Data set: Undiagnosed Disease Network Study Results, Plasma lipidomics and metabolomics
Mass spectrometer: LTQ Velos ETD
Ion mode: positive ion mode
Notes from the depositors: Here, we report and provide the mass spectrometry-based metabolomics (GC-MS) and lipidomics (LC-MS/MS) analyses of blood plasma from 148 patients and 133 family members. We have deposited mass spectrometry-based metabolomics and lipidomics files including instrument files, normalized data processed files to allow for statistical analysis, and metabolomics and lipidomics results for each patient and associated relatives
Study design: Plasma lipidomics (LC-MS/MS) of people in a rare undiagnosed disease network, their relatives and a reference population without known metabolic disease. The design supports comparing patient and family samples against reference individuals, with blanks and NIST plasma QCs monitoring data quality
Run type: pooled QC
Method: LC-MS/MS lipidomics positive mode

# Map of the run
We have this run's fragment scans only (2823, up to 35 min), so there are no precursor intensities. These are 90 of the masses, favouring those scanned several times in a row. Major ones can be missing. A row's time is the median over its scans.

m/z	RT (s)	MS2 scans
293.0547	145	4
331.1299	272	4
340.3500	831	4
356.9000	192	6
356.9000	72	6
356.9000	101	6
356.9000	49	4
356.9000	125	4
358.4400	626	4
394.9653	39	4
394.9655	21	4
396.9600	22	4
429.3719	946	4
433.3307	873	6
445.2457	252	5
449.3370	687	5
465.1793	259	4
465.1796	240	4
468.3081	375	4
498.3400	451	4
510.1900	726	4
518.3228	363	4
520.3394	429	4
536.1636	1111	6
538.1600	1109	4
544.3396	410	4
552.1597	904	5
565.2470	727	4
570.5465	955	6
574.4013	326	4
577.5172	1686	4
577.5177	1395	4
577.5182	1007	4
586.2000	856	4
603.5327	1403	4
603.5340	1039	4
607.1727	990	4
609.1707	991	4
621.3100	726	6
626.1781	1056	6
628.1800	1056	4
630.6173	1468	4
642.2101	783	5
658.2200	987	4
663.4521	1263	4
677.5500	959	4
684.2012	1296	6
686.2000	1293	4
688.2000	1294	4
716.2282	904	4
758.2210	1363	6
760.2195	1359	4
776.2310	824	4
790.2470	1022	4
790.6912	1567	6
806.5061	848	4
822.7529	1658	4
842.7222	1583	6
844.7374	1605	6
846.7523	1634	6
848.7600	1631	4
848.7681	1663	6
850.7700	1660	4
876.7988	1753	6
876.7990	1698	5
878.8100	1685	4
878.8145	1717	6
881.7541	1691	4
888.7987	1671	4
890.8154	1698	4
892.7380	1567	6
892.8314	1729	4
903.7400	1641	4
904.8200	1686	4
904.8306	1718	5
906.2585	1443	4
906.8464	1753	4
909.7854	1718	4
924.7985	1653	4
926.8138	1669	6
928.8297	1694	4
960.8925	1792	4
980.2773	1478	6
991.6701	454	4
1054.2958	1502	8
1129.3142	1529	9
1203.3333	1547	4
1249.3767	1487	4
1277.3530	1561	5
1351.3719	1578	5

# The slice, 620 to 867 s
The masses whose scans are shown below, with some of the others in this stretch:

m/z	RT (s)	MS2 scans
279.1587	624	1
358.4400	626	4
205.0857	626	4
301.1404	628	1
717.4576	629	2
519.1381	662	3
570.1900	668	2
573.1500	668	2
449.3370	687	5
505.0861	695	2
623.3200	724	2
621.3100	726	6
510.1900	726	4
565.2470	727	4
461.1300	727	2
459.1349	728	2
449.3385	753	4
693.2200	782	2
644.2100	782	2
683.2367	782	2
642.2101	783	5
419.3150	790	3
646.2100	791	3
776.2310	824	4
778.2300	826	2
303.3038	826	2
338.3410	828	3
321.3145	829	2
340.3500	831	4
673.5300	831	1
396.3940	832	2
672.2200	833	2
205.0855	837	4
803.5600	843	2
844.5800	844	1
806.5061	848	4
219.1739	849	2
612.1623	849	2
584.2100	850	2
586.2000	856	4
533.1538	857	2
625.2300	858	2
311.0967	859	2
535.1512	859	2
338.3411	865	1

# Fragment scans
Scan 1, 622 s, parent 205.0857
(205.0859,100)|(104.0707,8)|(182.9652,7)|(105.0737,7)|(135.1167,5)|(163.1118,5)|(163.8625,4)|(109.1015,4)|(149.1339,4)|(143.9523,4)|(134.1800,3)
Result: Best ion formula, uncertain: C12H13O3+. This scan alone may not settle the call.

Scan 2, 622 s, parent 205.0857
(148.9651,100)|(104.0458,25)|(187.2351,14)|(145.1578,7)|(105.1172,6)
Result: Best ion formula, uncertain: C12H13O3+. This scan alone may not settle the call. Some main peaks are unassigned, so the spectrum may be mixed.

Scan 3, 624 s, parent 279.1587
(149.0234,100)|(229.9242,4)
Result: C16H23O4+; most likely C16H22O4 as [M+H]+. No structure assigned.
Peak formulas, by exact mass:
149.0234 = C8H5O3+

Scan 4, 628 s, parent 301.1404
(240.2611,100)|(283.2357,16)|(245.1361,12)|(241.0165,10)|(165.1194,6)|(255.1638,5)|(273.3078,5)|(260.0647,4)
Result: Composition C16H22NaO4+; not identified further. This ion alone may not settle the call. Some main peaks are unassigned, so the spectrum may be mixed.

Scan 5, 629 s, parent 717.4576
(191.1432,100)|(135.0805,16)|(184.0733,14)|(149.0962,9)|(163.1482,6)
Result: Likely Antioxidant TH-1790, Cc1cc(C(C)(C)C)c(O)c(C)c1Cn1c(=O)n(Cc2c(C)cc(C(C)(C)C)c(O)c2C)c(=O)n(Cc2c(C)cc(C(C)(C)C)c(O)c2C)c1=O (C42H57N3O6, [M+NH4]+).
Peak formulas, by exact mass:
135.0805 = C9H11O+
149.0962 = C10H13O+
163.1482 = C12H19+
191.1432 = C13H19O+
Structure candidates for C42H57N3O6 [M+NH4]+, most likely first:
Antioxidant TH-1790, Cc1cc(C(C)(C)C)c(O)c(C)c1Cn1c(=O)n(Cc2c(C)cc(C(C)(C)C)c(O)c2C)c(=O)n(Cc2c(C)cc(C(C)(C)C)c(O)c2C)c1=O 0.82
other 0.18

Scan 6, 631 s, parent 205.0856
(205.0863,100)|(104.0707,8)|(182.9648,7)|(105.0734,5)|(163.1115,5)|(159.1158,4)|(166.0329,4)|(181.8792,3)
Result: Best ion formula, uncertain: C12H13O3+. This scan alone may not settle the call.

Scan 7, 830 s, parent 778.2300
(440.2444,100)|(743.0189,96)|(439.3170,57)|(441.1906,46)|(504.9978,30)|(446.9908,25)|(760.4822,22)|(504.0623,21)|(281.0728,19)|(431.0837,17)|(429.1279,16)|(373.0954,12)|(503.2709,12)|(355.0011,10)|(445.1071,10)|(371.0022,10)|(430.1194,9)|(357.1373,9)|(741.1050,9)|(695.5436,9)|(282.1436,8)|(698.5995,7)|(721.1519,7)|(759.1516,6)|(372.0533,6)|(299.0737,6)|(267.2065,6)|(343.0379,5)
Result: Likely siloxane background ion. This scan alone may not settle the call.

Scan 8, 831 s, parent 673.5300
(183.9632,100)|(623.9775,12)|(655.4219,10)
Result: Likely inorganic or metal-containing ion.

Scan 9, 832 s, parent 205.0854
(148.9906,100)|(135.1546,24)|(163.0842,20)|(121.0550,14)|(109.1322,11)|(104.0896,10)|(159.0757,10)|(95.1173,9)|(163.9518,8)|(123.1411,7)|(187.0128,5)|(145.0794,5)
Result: Best ion formula, uncertain: C12H13O3+. This scan alone may not settle the call. Some main peaks are unassigned, so the spectrum may be mixed.

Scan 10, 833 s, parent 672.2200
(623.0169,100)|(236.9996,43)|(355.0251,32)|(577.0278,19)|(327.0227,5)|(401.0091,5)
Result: Likely siloxane background ion. This scan alone may not settle the call.

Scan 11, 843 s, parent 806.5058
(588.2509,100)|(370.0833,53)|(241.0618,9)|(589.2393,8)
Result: Best ion formula, uncertain: C48H69N3NaO6+. This scan alone may not settle the call. Some main peaks are unassigned, so the spectrum may be mixed.

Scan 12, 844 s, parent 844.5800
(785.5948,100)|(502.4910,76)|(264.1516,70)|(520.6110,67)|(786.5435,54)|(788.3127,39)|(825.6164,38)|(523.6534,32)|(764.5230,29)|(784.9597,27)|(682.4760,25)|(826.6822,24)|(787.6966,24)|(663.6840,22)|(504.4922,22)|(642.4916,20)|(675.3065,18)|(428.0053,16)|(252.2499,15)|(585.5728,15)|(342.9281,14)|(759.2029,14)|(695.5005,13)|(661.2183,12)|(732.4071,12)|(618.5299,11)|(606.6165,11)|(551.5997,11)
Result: Best ion formula, uncertain: C49H83NO8P+. This scan alone may not settle the call.

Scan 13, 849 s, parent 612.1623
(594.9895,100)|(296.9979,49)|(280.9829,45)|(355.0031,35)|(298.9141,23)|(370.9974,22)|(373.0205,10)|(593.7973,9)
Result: Likely siloxane background ion. This scan alone may not settle the call.

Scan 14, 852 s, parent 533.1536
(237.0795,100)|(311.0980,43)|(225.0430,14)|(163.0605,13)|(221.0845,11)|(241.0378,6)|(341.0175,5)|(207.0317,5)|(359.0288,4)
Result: Tentative formulas, best first: C20H29N4O11S+ 0.32. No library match.

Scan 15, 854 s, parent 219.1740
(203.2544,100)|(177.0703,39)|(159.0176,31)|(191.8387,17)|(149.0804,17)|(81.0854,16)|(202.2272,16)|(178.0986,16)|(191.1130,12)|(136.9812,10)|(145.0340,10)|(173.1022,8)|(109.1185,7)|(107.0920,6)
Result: Composition C15H23O+; not identified further. This scan alone may not settle the call. Some main peaks are unassigned, so the spectrum may be mixed.

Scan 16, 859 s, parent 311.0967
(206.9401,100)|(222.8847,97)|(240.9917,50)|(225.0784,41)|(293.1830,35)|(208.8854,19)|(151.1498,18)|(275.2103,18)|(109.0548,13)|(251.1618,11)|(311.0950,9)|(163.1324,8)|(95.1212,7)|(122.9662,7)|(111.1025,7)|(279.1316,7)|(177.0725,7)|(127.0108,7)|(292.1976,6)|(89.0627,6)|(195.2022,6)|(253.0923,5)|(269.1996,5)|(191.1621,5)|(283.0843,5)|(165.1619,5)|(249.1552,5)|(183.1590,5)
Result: Likely siloxane background ion. This scan alone may not settle the call.

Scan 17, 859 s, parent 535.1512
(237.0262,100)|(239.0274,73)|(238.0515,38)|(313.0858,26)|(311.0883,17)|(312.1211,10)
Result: Tentative formulas, best first: C22H28N2NaO12+ 0.16. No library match.

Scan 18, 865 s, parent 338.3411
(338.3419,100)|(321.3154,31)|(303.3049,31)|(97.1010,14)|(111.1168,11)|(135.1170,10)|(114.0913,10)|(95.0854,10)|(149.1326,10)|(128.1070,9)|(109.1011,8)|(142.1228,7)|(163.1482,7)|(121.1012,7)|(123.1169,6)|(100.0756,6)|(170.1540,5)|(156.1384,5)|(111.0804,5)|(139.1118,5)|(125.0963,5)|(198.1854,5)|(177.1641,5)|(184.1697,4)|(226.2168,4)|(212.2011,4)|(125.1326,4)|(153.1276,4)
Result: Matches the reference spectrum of FA 22:1 amide: C22H43NO, ion [M+H]+.
Peak formulas, by exact mass:
97.1010 = C7H13+
109.1011 = C8H13+
111.1168 = C8H15+
114.0913 = C6H12NO+
121.1012 = C9H13+
123.1169 = C9H15+
125.1326 = C9H17+
128.1070 = C7H14NO+
135.1170 = C10H15+
139.1118 = C9H15O+
142.1228 = C8H16NO+
149.1326 = C11H17+
153.1276 = C10H17O+
156.1384 = C9H18NO+
163.1482 = C12H19+
170.1540 = C10H20NO+
177.1641 = C13H21+
184.1697 = C11H22NO+
198.1854 = C12H24NO+
212.2011 = C13H26NO+
226.2168 = C14H28NO+
303.3049 = C22H39+
321.3154 = C22H41O+
338.3419 = C22H44NO+ (precursor)

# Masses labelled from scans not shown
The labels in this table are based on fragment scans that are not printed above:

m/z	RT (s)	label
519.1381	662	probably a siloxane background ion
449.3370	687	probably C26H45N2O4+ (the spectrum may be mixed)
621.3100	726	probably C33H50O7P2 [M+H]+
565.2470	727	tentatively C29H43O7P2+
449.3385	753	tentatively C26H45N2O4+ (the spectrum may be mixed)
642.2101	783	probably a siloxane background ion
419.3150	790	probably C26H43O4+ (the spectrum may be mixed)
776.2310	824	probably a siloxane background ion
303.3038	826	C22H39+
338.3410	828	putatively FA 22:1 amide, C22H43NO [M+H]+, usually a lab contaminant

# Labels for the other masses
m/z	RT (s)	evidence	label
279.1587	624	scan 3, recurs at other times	probably C16H22O4 [M+H]+ (perhaps background, or a peak's tail)
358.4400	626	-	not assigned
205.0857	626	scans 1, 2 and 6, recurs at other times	tentatively C12H13O3+ (perhaps background, or a peak's tail)
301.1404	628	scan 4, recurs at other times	probably C16H22NaO4+ (the spectrum may be mixed) (perhaps background, or a peak's tail)
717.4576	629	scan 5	likely Antioxidant TH-1790, C42H57N3O6 [M+NH4]+, usually a lab contaminant
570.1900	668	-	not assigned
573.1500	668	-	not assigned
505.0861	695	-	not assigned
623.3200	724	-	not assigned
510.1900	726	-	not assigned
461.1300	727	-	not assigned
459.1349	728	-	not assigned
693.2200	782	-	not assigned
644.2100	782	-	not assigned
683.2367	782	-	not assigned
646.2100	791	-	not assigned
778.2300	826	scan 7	probably a siloxane background ion
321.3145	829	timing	probably [M+H-NH3]+ of the molecule that gives 338.3410 (putatively FA 22:1 amide), usually a lab contaminant
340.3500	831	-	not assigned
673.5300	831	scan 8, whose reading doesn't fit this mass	not assigned
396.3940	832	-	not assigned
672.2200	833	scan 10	probably a siloxane background ion
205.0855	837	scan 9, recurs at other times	tentatively C12H13O3+ (the spectrum may be mixed) (perhaps background, or a peak's tail)
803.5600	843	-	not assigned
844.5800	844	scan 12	tentatively C49H83NO8P+
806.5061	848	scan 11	tentatively C48H69N3NaO6+ (the spectrum may be mixed)
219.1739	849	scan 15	probably C15H23O+ (the spectrum may be mixed)
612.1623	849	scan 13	probably a siloxane background ion
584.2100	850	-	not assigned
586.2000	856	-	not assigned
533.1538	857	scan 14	not assigned
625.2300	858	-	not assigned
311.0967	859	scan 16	probably a siloxane background ion
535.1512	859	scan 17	not assigned
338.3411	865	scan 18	putatively FA 22:1 amide, C22H43NO [M+H]+, usually a lab contaminant

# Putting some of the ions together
- At 828 s, 2 masses probably come from one molecule, putatively FA 22:1 amide (C22H43NO), usually a lab contaminant: 338.3410 [M+H]+ and 321.3145 [M+H-NH3]+.